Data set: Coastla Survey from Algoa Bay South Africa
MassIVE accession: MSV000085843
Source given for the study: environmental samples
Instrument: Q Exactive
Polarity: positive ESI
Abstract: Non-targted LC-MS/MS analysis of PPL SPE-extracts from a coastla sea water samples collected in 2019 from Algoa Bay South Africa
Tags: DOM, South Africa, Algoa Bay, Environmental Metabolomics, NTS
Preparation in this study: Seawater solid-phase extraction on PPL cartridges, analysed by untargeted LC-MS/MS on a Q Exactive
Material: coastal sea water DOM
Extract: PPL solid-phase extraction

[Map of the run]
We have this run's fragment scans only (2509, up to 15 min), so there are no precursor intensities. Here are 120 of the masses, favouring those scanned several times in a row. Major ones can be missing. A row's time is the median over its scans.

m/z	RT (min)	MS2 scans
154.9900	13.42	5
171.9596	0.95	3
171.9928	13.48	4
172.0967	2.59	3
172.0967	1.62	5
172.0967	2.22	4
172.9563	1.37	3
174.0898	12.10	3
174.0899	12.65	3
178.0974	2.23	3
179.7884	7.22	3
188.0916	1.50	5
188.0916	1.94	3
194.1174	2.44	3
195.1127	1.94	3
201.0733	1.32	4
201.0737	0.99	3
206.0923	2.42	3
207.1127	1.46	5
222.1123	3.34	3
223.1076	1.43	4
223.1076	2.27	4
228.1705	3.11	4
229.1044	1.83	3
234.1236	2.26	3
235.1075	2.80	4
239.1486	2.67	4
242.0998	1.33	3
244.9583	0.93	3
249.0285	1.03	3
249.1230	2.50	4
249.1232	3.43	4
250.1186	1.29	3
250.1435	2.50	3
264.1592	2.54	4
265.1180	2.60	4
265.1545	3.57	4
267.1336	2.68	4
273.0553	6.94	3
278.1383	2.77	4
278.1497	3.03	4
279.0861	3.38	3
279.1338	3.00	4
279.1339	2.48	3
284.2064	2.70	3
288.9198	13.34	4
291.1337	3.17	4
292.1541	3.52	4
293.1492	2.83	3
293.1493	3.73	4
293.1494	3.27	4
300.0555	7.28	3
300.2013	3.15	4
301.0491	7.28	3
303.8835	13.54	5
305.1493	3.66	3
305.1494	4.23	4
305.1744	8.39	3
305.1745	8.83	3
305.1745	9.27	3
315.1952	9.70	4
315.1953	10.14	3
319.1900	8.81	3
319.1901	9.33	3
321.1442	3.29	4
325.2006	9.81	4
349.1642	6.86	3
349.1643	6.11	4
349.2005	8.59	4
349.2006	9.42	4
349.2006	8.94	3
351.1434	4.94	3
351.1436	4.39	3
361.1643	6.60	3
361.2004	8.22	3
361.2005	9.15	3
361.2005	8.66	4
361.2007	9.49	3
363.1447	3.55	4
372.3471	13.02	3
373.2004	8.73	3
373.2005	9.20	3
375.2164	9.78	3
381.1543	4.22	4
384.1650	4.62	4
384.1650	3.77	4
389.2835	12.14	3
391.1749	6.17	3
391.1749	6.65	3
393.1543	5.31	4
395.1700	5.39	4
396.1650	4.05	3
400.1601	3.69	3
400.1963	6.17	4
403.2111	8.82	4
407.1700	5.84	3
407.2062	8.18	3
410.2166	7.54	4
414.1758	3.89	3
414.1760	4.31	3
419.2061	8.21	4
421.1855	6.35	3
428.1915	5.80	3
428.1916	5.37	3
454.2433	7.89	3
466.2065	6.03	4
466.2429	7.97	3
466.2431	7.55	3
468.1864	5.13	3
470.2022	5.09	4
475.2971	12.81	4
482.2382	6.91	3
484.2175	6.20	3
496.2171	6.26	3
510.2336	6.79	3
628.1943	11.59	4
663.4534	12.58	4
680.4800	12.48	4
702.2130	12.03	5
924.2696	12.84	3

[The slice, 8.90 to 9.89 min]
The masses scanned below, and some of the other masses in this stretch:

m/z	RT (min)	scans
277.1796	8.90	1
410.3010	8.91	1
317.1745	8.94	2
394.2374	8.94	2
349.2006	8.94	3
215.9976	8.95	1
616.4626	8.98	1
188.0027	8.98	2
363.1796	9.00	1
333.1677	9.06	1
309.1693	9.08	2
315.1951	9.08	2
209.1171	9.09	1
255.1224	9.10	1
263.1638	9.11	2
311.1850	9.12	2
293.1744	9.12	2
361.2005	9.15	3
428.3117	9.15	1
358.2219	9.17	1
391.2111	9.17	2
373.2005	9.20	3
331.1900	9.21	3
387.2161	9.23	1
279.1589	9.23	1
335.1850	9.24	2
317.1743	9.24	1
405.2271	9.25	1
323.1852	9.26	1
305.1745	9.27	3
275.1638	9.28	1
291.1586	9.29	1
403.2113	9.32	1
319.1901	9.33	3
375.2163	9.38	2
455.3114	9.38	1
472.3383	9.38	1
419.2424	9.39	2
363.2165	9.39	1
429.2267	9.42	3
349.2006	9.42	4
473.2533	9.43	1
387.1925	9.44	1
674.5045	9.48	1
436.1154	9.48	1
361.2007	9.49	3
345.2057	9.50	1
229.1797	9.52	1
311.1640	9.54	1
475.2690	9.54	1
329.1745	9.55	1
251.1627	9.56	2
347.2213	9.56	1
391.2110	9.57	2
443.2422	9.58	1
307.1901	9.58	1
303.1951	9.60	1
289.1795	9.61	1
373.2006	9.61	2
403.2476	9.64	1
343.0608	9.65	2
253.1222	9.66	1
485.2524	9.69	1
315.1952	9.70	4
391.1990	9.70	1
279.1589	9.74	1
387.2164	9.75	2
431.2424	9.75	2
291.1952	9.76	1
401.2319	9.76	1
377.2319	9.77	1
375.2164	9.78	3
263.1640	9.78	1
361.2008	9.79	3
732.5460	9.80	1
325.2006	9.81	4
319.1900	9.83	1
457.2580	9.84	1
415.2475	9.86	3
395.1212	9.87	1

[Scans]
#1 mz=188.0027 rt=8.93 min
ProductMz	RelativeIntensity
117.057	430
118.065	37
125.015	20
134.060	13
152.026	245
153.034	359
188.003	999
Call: Composition C8H8Cl2N+; not identified further. Estimated probability 0.99.
Peak formulas, by exact mass: 118.065 C8H8N+ loss of Cl2; 125.015 C7H6Cl+ loss of CH2ClN; 152.026 C8H7ClN+ loss of HCl; 153.034 C8H8ClN+•; 188.003 C8H8Cl2N+ (precursor)

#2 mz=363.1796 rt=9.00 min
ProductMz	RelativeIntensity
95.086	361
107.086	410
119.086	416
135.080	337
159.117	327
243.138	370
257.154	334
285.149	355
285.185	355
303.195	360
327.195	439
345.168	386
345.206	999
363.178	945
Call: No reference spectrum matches. No confident formula. Low-mass fragments fit 119.086 C9H11+, 107.086 C8H11+, 95.086 C7H11+.

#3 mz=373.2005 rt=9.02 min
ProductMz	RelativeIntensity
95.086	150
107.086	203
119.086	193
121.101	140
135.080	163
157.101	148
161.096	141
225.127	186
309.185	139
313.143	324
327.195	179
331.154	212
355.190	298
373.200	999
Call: Composition C22H29O5+; not identified further. Estimated probability 1.00.
Peak formulas, by exact mass: 95.086 C7H11+; 107.086 C8H11+; 119.086 C9H11+; 225.127 C16H17O+ loss of C6H12O4; 309.185 C21H25O2+ loss of CH2O2 + H2O; 313.143 C19H21O4+ loss of C3H8O; 327.195 C21H27O3+ loss of CH2O2; 331.154 C19H23O5+ loss of C3H6; 355.190 C22H27O4+ loss of H2O; 373.200 C22H29O5+ (precursor)

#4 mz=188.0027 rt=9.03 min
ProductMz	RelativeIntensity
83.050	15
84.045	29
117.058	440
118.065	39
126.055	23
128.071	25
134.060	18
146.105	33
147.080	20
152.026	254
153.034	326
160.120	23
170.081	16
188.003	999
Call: Composition C8H8Cl2N+; not identified further. Estimated probability 0.99.
Peak formulas, by exact mass: 118.065 C8H8N+ loss of Cl2; 152.026 C8H7ClN+ loss of HCl; 153.034 C8H8ClN+•; 188.003 C8H8Cl2N+ (precursor)

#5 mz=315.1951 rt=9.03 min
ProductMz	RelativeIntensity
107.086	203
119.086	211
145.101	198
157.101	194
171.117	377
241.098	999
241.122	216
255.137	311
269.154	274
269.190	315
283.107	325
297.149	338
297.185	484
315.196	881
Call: Composition C20H27O3+; not identified further. Estimated probability 1.00.
Peak formulas, by exact mass: 107.086 C8H11+; 119.086 C9H11+ loss of C11H16O3; 171.117 C13H15+ loss of C7H12O3; 241.122 C16H17O2+ loss of C4H10O; 255.137 C17H19O2+ loss of C3H8O; 269.154 C18H21O2+ loss of C2H6O; 269.190 C19H25O+ loss of CH2O2; 297.185 C20H25O2+ loss of H2O; 315.196 C20H27O3+ (precursor)

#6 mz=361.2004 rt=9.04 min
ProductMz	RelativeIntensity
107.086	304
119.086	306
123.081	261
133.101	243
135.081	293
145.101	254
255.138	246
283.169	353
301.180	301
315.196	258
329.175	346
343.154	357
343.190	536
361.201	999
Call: Composition C21H29O5+; not identified further. Estimated probability 1.00.
Peak formulas, by exact mass: 107.086 C8H11+; 119.086 C9H11+; 255.138 C17H19O2+ loss of C4H10O3; 283.169 C19H23O2+ loss of C2H6O3; 301.180 C19H25O3+ loss of C2H4O2; 315.196 C20H27O3+ loss of CH2O2; 329.175 C20H25O4+ loss of CH4O; 343.190 C21H27O4+ loss of H2O; 361.201 C21H29O5+ (precursor)

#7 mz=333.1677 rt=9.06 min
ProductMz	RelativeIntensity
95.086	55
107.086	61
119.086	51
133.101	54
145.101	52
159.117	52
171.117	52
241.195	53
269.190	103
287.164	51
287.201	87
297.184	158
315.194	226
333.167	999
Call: Likely formula C17H26O5 ([M+Na]+, ion C17H26NaO5+). Another ion of the same compound would help confirm this. Estimated probability 0.75.
Peak formulas, by exact mass: 95.086 C7H11+; 107.086 C8H11+; 119.086 C9H11+; 171.117 C13H15+; 333.167 C17H26NaO5+ (precursor)

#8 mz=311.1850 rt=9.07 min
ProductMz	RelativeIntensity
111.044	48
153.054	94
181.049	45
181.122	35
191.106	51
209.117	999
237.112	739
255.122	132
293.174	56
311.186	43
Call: Likely formula C17H26O5 ([M+H]+, ion C17H27O5+). Estimated probability 0.83.
Peak formulas, by exact mass: 111.044 C6H7O2+; 153.054 C8H9O3+ loss of C9H18O2; 181.049 C9H9O4+ loss of C8H18O; 191.106 C12H15O2+ loss of C5H12O3; 209.117 C12H17O3+ loss of C5H10O2; 237.112 C13H17O4+ loss of C4H10O; 255.122 C13H19O5+ loss of C4H8; 293.174 C17H25O4+ loss of H2O; 311.186 C17H27O5+ (precursor)

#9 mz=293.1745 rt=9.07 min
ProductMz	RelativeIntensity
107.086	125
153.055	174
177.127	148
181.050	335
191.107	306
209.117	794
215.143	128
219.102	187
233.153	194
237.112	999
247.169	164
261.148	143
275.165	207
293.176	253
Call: Composition C17H25O4+; not identified further. Estimated probability 1.00.
Peak formulas, by exact mass: 107.086 C8H11+ loss of C9H14O4; 153.055 C8H9O3+ loss of C9H16O; 177.127 C12H17O+ loss of C5H8O3; 181.050 C9H9O4+ loss of C8H16; 191.107 C12H15O2+ loss of C5H10O2; 209.117 C12H17O3+ loss of C5H8O; 215.143 C15H19O+ loss of C2H6O3; 219.102 C13H15O3+ loss of C4H10O; 233.153 C15H21O2+ loss of C2H4O2; 237.112 C13H17O4+ loss of C4H8; 247.169 C16H23O2+ loss of CH2O2; 261.148 C16H21O3+ loss of CH4O; 275.165 C17H23O3+ loss of H2O; 293.176 C17H25O4+ (precursor)

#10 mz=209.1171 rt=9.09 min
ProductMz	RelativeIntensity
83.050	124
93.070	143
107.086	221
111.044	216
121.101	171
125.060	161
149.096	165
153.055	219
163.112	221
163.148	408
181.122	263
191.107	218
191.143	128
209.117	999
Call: Composition C12H17O3+; not identified further. Estimated probability 1.00.
Peak formulas, by exact mass: 83.050 C5H7O+ loss of C7H10O2; 93.070 C7H9+ loss of C5H8O3; 107.086 C8H11+ loss of C4H6O3; 111.044 C6H7O2+ loss of C6H10O; 125.060 C7H9O2+ loss of C5H8O; 153.055 C8H9O3+ loss of C4H8; 163.112 C11H15O+ loss of CH2O2; 181.122 C11H17O2+ loss of CO; 191.107 C12H15O2+ loss of H2O; 209.117 C12H17O3+ (precursor)

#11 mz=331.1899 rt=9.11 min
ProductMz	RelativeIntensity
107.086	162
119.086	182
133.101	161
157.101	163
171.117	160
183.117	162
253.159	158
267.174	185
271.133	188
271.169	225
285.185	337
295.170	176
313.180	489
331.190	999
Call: Composition C20H27O4+; not identified further. Estimated probability 1.00.
Peak formulas, by exact mass: 107.086 C8H11+; 119.086 C9H11+; 171.117 C13H15+ loss of C7H12O4; 183.117 C14H15+ loss of C6H12O4; 253.159 C18H21O+ loss of C2H6O3; 267.174 C19H23O+ loss of CH2O2 + H2O; 271.133 C17H19O3+ loss of C3H8O; 271.169 C18H23O2+ loss of C2H4O2; 285.185 C19H25O2+ loss of CH2O2; 295.170 C20H23O2+ loss of 2 H2O; 313.180 C20H25O3+ loss of H2O; 331.190 C20H27O4+ (precursor)

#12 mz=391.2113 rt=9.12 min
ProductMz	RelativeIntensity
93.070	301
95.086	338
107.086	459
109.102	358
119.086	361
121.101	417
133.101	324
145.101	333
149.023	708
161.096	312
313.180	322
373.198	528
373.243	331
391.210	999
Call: Likely formula C22H30O6 ([M+H]+, ion C22H31O6+). Estimated probability 0.85. Class: Prenol lipids.
Ranked candidates for C22H30O6 [M+H]+: Neoquassin, COC1=CC(C)C2CC3OC(O)CC4C(C)=C(OC)C(=O)C(C2(C)C1=O)C34C 36%; Picrasin D, COC1=CC(C)C2CC3OC(=O)CC4C(C)C5OCOC5C(C2(C)C1=O)C34C 7%; C=C1C(=O)C23CC1CCC2C12C(O)OC(OCC)C1C(C)(C)CCC2OC3=O 4%; none of these 53%
Peak formulas, by exact mass: 93.070 C7H9+; 95.086 C7H11+; 107.086 C8H11+; 109.102 C8H13+; 119.086 C9H11+; 149.023 C8H5O3+; 313.180 C20H25O3+ loss of C2H6O3; 391.210 C22H31O6+ (precursor)

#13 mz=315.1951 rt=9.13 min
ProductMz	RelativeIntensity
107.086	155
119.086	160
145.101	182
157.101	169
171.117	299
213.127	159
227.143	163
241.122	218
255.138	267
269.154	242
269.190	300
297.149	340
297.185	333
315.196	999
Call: Composition C20H27O3+; not identified further. Estimated probability 1.00.
Peak formulas, by exact mass: 107.086 C8H11+; 119.086 C9H11+ loss of C11H16O3; 171.117 C13H15+ loss of C7H12O3; 213.127 C15H17O+ loss of C5H10O2; 227.143 C16H19O+ loss of C4H8O2; 241.122 C16H17O2+ loss of C4H10O; 255.138 C17H19O2+ loss of C3H8O; 269.154 C18H21O2+ loss of C2H6O; 269.190 C19H25O+ loss of CH2O2; 297.185 C20H25O2+ loss of H2O; 315.196 C20H27O3+ (precursor)

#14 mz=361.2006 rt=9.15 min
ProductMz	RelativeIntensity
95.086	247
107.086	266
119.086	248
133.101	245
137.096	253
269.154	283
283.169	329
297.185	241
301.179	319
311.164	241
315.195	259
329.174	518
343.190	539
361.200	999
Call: Composition C21H29O5+; not identified further. Estimated probability 1.00.
Peak formulas, by exact mass: 95.086 C7H11+; 107.086 C8H11+; 119.086 C9H11+; 137.096 C9H13O+; 269.154 C18H21O2+ loss of C3H8O3; 283.169 C19H23O2+ loss of C2H6O3; 297.185 C20H25O2+ loss of CH2O2 + H2O; 301.179 C19H25O3+ loss of C2H4O2; 311.164 C20H23O3+; 315.195 C20H27O3+ loss of CH2O2; 329.174 C20H25O4+ loss of CH4O; 343.190 C21H27O4+ loss of H2O; 361.200 C21H29O5+ (precursor)

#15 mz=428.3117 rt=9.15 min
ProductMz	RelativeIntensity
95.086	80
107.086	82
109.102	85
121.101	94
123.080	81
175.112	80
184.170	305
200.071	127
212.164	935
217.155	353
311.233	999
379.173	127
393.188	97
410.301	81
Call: Likely formula C22H41N3O5 ([M+H]+, ion C22H42N3O5+). Estimated probability 0.97.
Peak formulas, by exact mass: 95.086 C7H11+; 107.086 C8H11+; 109.102 C8H13+; 175.112 C12H15O+; 184.170 C11H22NO+; 200.071 C12H10NO2+; 212.164 C12H22NO2+; 217.155 C10H21N2O3+; 311.233 C17H31N2O3+ loss of C5H11NO2; 410.301 C22H40N3O4+ loss of H2O

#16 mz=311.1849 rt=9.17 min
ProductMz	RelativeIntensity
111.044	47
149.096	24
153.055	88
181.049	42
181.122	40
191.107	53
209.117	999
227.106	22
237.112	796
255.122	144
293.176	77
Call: Likely formula C17H26O5 ([M+H]+, ion C17H27O5+). Estimated probability 0.83.
Peak formulas, by exact mass: 111.044 C6H7O2+; 153.055 C8H9O3+ loss of C9H18O2; 181.049 C9H9O4+ loss of C8H18O; 181.122 C11H17O2+ loss of C6H10O3; 191.107 C12H15O2+ loss of C5H12O3; 209.117 C12H17O3+ loss of C5H10O2; 237.112 C13H17O4+ loss of C4H10O; 255.122 C13H19O5+ loss of C4H8

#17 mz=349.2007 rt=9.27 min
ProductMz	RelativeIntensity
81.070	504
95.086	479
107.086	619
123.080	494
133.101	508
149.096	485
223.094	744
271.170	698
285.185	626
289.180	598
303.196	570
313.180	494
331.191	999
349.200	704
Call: Likely formula C20H28O5 ([M+H]+, ion C20H29O5+). Estimated probability 0.74.
Peak formulas, by exact mass: 81.070 C6H9+; 95.086 C7H11+; 107.086 C8H11+; 271.170 C18H23O2+ loss of C2H6O3; 285.185 C19H25O2+ loss of CH2O2 + H2O; 289.180 C18H25O3+ loss of C2H4O2; 303.196 C19H27O3+ loss of CH2O2; 313.180 C20H25O3+ loss of 2 H2O; 331.191 C20H27O4+ loss of H2O; 349.200 C20H29O5+ (precursor)

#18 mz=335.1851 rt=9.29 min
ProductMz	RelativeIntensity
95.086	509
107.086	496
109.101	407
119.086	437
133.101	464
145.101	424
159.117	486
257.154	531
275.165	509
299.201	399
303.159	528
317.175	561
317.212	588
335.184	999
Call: Composition C19H27O5+; not identified further. Estimated probability 1.00.
Peak formulas, by exact mass: 95.086 C7H11+; 107.086 C8H11+; 109.101 C8H13+; 119.086 C9H11+; 257.154 C17H21O2+ loss of C2H6O3; 275.165 C17H23O3+ loss of C2H4O2; 303.159 C18H23O4+ loss of CH4O; 317.175 C19H25O4+ loss of H2O; 335.184 C19H27O5+ (precursor)

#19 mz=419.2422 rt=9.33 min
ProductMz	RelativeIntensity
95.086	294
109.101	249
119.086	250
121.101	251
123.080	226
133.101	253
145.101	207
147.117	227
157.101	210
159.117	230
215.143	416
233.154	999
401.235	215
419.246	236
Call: Composition C24H35O6+; not identified further. Estimated probability 0.99.
Peak formulas, by exact mass: 95.086 C7H11+; 109.101 C8H13+; 119.086 C9H11+; 147.117 C11H15+; 215.143 C15H19O+; 233.154 C15H21O2+ loss of C9H14O4; 419.246 C24H35O6+ (precursor)

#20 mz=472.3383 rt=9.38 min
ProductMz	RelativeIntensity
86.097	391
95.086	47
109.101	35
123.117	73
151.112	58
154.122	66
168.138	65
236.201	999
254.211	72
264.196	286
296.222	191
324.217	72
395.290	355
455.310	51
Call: Best ion formula, uncertain: C24H46N3O6+. Another ion of the same compound would help confirm this. Estimated probability 0.82.
Peak formulas, by exact mass: 86.097 C5H12N+; 95.086 C7H11+; 123.117 C9H15+; 151.112 C10H15O+; 154.122 C9H16NO+; 168.138 C10H18NO+; 236.201 C15H26NO+; 254.211 C15H28NO2+; 264.196 C16H26NO2+; 296.222 C17H30NO3+ loss of C7H16N2O3; 324.217 C18H30NO4+ loss of C6H16N2O2; 395.290 C22H39N2O4+ loss of C2H7NO2

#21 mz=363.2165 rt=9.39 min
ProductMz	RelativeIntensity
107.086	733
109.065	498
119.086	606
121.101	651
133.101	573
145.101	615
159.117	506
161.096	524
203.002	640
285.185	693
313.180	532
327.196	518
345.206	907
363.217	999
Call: Composition C21H31O5+; not identified further. Estimated probability 1.00.
Peak formulas, by exact mass: 107.086 C8H11+; 109.065 C7H9O+; 119.086 C9H11+; 285.185 C19H25O2+ loss of C2H6O3; 313.180 C20H25O3+; 327.196 C21H27O3+ loss of 2 H2O; 345.206 C21H29O4+ loss of H2O; 363.217 C21H31O5+ (precursor)

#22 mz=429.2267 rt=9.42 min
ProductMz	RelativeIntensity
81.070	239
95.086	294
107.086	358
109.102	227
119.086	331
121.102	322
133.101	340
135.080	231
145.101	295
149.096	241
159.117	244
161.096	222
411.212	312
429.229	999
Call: Composition C25H33O6+; not identified further. Estimated probability 1.00.
Peak formulas, by exact mass: 81.070 C6H9+; 95.086 C7H11+; 107.086 C8H11+; 109.102 C8H13+; 119.086 C9H11+; 429.229 C25H33O6+ (precursor)

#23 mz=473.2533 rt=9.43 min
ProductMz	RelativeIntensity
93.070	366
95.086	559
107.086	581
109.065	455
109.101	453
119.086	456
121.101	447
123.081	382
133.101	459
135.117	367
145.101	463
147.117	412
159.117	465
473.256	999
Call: Composition C27H37O7+; not identified further. Estimated probability 1.00.
Peak formulas, by exact mass: 93.070 C7H9+; 95.086 C7H11+; 107.086 C8H11+; 109.065 C7H9O+; 109.101 C8H13+; 119.086 C9H11+; 135.117 C10H15+; 147.117 C11H15+; 473.256 C27H37O7+ (precursor)

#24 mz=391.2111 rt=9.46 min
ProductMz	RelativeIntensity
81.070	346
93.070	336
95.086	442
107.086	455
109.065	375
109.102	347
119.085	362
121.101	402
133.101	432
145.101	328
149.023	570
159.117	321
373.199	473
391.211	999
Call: Likely formula C22H30O6 ([M+H]+, ion C22H31O6+). Estimated probability 0.85.
Ranked candidates for C22H30O6 [M+H]+: Neoquassin, COC1=CC(C)C2CC3OC(O)CC4C(C)=C(OC)C(=O)C(C2(C)C1=O)C34C 39%; none of these 61%
Peak formulas, by exact mass: 81.070 C6H9+; 93.070 C7H9+; 95.086 C7H11+; 107.086 C8H11+; 109.065 C7H9O+; 109.102 C8H13+; 119.085 C9H11+; 149.023 C8H5O3+; 391.211 C22H31O6+ (precursor)

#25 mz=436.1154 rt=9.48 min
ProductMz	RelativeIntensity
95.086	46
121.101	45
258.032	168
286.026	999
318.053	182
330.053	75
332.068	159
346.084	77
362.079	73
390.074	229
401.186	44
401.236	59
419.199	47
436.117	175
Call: Likely formula C21H22ClNO7 ([M+H]+, ion C21H23ClNO7+). Estimated probability 0.93. Class: Benzene and substituted derivatives.
Ranked candidates for C21H22ClNO7 [M+H]+: CCOC(=O)c1c(COCC(=O)OC)nc(C)c(C(=O)OC)c1-c1ccccc1Cl (in silico) 19%; CCOC(=O)c1c(C)nc(COCC(=O)O)c(C(=O)OCC)c1-c1ccccc1Cl (in silico) 3%; none of these 78%
Peak formulas, by exact mass: 95.086 C7H11+; 258.032 C14H9ClNO2+ loss of C7H14O5; 286.026 C15H9ClNO3+ loss of C6H14O4; 318.053 C16H13ClNO4+ loss of C5H10O3; 330.053 C17H13ClNO4+ loss of C4H10O3; 332.068 C17H15ClNO4+ loss of C4H8O3; 346.084 C18H17ClNO4+ loss of C3H6O3; 362.079 C18H17ClNO5+ loss of C3H6O2; 390.074 C19H17ClNO6+ loss of C2H6O; 436.117 C21H23ClNO7+ (precursor)

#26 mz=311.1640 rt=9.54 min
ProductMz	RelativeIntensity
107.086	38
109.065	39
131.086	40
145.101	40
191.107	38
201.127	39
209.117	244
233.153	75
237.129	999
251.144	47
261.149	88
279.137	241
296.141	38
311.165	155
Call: Composition C20H23O3+; not identified further. Estimated probability 1.00.
Peak formulas, by exact mass: 209.117 C12H17O3+ loss of C8H6; 237.129 C17H17O+ loss of C3H6O2; 251.144 C18H19O+ loss of C2H4O2; 261.149 C16H21O3+ loss of C4H2; 311.165 C20H23O3+ (precursor)

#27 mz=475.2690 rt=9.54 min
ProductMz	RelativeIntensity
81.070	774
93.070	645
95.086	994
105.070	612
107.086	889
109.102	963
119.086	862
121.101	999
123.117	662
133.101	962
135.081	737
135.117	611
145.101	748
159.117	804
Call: Best ion formula, uncertain: C27H39O7+. Another ion of the same compound would help confirm this. Estimated probability 0.82.
Peak formulas, by exact mass: 81.070 C6H9+; 93.070 C7H9+; 95.086 C7H11+; 105.070 C8H9+; 107.086 C8H11+; 109.102 C8H13+; 119.086 C9H11+; 123.117 C9H15+; 135.117 C10H15+

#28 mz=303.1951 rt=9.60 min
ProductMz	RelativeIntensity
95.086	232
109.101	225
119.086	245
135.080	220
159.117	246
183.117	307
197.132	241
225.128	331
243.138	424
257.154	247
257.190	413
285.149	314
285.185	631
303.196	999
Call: Composition C19H27O3+; not identified further. Estimated probability 0.99.
Peak formulas, by exact mass: 95.086 C7H11+; 109.101 C8H13+ loss of C11H14O3; 119.086 C9H11+ loss of C10H16O3; 183.117 C14H15+ loss of C5H12O3; 197.132 C15H17+ loss of C4H10O3; 225.128 C16H17O+; 243.138 C16H19O2+ loss of C3H8O; 257.154 C17H21O2+ loss of C2H6O; 257.190 C18H25O+ loss of CH2O2; 285.185 C19H25O2+ loss of H2O; 303.196 C19H27O3+ (precursor)

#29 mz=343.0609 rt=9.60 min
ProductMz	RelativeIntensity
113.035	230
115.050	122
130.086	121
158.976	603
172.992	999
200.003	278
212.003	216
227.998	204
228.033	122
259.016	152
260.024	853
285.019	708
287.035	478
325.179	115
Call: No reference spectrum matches. Tentative formulas, best first: C15H17Cl2N2O3+ 0.42. Low-mass fragments fit 130.086 C6H12NO2+, 115.050 C4H7N2O2+, 113.035 C4H5N2O2+.

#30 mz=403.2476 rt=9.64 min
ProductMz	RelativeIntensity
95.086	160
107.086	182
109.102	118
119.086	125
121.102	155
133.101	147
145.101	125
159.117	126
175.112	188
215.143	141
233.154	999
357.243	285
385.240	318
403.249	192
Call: Composition C24H35O5+; not identified further. Estimated probability 0.99.
Peak formulas, by exact mass: 95.086 C7H11+; 107.086 C8H11+; 109.102 C8H13+; 119.086 C9H11+; 175.112 C12H15O+; 215.143 C15H19O+ loss of C9H16O4; 233.154 C15H21O2+ loss of C9H14O3; 357.243 C23H33O3+ loss of CH2O2; 403.249 C24H35O5+ (precursor)

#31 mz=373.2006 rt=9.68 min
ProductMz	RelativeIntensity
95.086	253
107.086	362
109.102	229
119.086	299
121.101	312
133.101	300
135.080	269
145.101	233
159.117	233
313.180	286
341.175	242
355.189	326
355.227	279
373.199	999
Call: Composition C22H29O5+; not identified further. Estimated probability 1.00.
Peak formulas, by exact mass: 95.086 C7H11+; 107.086 C8H11+; 109.102 C8H13+; 119.086 C9H11+; 313.180 C20H25O3+ loss of C2H4O2; 341.175 C21H25O4+ loss of CH4O; 373.199 C22H29O5+ (precursor)

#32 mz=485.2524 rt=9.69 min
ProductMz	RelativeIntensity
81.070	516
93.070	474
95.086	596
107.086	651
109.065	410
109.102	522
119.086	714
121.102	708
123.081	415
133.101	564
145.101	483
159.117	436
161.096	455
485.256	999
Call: Likely formula C28H36O7 ([M+H]+, ion C28H37O7+). Estimated probability 0.85.
Peak formulas, by exact mass: 81.070 C6H9+; 93.070 C7H9+; 95.086 C7H11+; 107.086 C8H11+; 109.065 C7H9O+; 109.102 C8H13+; 119.086 C9H11+; 485.256 C28H37O7+ (precursor)

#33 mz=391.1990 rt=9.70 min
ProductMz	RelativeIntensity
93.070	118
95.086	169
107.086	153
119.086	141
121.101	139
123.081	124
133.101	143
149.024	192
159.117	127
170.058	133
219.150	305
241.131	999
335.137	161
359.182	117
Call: Methoxyfenozide, COc1cccc(C(=O)NN(C(=O)c2cc(C)cc(C)c2)C(C)(C)C)c1C or a close isomer (C22H28N2O3, [M+Na]+). Estimated probability 0.99.
Ranked candidates for C22H28N2O3 [M+Na]+: Methoxyfenozide, COc1cccc(C(=O)NN(C(=O)c2cc(C)cc(C)c2)C(C)(C)C)c1C 41%; none of these 59%
Peak formulas, by exact mass: 93.070 C7H9+; 95.086 C7H11+; 107.086 C8H11+; 119.086 C9H11+; 149.024 C8H5O3+; 170.058 C9H9NNaO+; 219.150 C13H19N2O+ loss of C9H9NaO2; 241.131 C13H18N2NaO+ loss of C9H10O2; 335.137 C18H20N2NaO3+ loss of C4H8

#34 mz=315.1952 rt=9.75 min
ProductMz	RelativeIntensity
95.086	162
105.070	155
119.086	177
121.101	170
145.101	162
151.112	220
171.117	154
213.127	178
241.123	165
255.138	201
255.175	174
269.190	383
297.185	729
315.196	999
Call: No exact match. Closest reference: 3,8,12,16-tetramethyl-7,18-dioxatricyclo[13.3.0.06,8]octadeca-2,11,15-trien-17-one, CC1=CCCC2(C)OC2CCC(C)=CC2OC(=O)C(C)=C2CC1 ([M+H]+ 317.2111), shifted by -2.0157 (-H2). (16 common, 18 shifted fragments) Ion C20H27O3+, neutral C20H26O3. The formula is firmer than the structure.
Peak formulas, by exact mass: 95.086 C7H11+; 105.070 C8H9+; 119.086 C9H11+ loss of C11H16O3; 151.112 C10H15O+ loss of C10H12O2; 171.117 C13H15+ loss of C7H12O3; 255.175 C18H23O+ loss of C2H4O2; 269.190 C19H25O+ loss of CH2O2; 297.185 C20H25O2+ loss of H2O; 315.196 C20H27O3+ (precursor)

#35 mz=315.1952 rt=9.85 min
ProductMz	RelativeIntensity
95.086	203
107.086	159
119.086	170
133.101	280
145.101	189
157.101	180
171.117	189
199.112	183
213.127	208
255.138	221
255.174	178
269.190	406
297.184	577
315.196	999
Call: Composition C20H27O3+; not identified further. Estimated probability 1.00.
Peak formulas, by exact mass: 95.086 C7H11+; 107.086 C8H11+; 119.086 C9H11+ loss of C11H16O3; 171.117 C13H15+ loss of C7H12O3; 199.112 C14H15O+ loss of C6H12O2; 213.127 C15H17O+ loss of C5H10O2; 255.138 C17H19O2+ loss of C3H8O; 255.174 C18H23O+ loss of C2H4O2; 269.190 C19H25O+ loss of CH2O2; 315.196 C20H27O3+ (precursor)

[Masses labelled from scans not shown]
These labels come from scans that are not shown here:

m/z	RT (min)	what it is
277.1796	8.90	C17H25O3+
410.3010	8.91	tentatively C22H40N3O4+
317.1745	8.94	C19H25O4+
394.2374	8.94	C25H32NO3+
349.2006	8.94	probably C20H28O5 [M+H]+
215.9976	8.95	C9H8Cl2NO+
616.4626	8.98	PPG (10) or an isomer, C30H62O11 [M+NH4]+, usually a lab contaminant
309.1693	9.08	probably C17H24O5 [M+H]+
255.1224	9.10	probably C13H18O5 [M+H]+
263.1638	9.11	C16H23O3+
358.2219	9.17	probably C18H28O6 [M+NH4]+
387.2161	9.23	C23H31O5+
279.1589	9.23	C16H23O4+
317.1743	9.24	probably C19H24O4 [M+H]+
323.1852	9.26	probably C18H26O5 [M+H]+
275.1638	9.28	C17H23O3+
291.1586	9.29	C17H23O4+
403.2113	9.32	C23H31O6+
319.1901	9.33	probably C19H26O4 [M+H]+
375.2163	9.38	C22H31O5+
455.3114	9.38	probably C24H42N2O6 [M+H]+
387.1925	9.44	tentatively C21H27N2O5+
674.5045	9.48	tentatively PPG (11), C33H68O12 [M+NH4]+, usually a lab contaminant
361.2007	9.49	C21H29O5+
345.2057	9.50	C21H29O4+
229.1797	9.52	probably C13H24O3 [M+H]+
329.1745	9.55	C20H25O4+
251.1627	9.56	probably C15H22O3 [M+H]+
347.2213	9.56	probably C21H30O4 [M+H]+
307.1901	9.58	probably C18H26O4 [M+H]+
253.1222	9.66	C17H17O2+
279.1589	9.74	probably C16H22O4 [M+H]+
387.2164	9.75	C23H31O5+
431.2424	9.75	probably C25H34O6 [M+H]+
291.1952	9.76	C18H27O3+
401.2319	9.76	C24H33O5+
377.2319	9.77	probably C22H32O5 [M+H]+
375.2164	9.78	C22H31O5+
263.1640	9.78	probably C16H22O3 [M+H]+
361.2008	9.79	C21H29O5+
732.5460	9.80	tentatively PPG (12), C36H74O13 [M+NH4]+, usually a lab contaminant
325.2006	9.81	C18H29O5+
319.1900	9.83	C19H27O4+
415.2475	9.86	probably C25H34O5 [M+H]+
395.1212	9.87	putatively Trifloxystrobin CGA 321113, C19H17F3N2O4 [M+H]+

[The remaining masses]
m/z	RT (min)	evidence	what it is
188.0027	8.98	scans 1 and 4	C8H8Cl2N+
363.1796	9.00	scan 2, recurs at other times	unknown (perhaps background, or a peak's tail)
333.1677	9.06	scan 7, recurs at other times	probably C17H26O5 [M+Na]+ (perhaps background, or a peak's tail)
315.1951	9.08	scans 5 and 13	C20H27O3+
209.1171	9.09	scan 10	C12H17O3+
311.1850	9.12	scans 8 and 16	probably C17H26O5 [M+H]+
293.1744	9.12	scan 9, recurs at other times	C17H25O4+ (perhaps background, or a peak's tail)
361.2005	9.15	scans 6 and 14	C21H29O5+
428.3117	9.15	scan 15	probably C22H41N3O5 [M+H]+
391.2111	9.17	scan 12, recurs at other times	probably C22H30O6 [M+H]+ (perhaps background, or a peak's tail)
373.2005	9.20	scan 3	C22H29O5+
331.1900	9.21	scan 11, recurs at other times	C20H27O4+ (perhaps background, or a peak's tail)
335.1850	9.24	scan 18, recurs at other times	C19H27O5+ (perhaps background, or a peak's tail)
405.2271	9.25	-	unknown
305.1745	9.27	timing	probably [M+H-H2O]+ of the molecule that gives 323.1852 (C18H26O5)
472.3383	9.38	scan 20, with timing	probably [M+NH4]+ of the molecule that gives 455.3114 (C24H42N2O6)
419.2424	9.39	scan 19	C24H35O6+
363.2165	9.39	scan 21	C21H31O5+
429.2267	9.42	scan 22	C25H33O6+
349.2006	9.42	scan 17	probably C20H28O5 [M+H]+
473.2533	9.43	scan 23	C27H37O7+
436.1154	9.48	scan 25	probably C21H22ClNO7 [M+H]+
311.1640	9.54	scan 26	C20H23O3+
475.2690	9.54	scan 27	tentatively C27H39O7+
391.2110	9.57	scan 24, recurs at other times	probably C22H30O6 [M+H]+ (perhaps background, or a peak's tail)
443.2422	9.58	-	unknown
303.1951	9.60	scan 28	C19H27O3+
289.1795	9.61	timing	probably [M+H-H2O]+ of the molecule that gives 307.1901 (C18H26O4)
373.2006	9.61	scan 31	C22H29O5+
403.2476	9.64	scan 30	C24H35O5+
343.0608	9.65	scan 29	unknown
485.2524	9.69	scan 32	probably C28H36O7 [M+H]+
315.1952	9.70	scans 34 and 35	probably C20H26O3 [M+H]+
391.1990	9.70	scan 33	Methoxyfenozide or an isomer, C22H28N2O3 [M+Na]+
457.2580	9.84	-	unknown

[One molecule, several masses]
- At 9.26 min, 2 masses probably come from one molecule, C18H26O5: 323.1852 [M+H]+ and 305.1745 [M+H-H2O]+.
- At 9.38 min, 2 masses probably come from one molecule, C24H42N2O6: 455.3114 [M+H]+ and 472.3383 [M+NH4]+.
- At 9.58 min, 2 masses probably come from one molecule, C18H26O4: 307.1901 [M+H]+ and 289.1795 [M+H-H2O]+.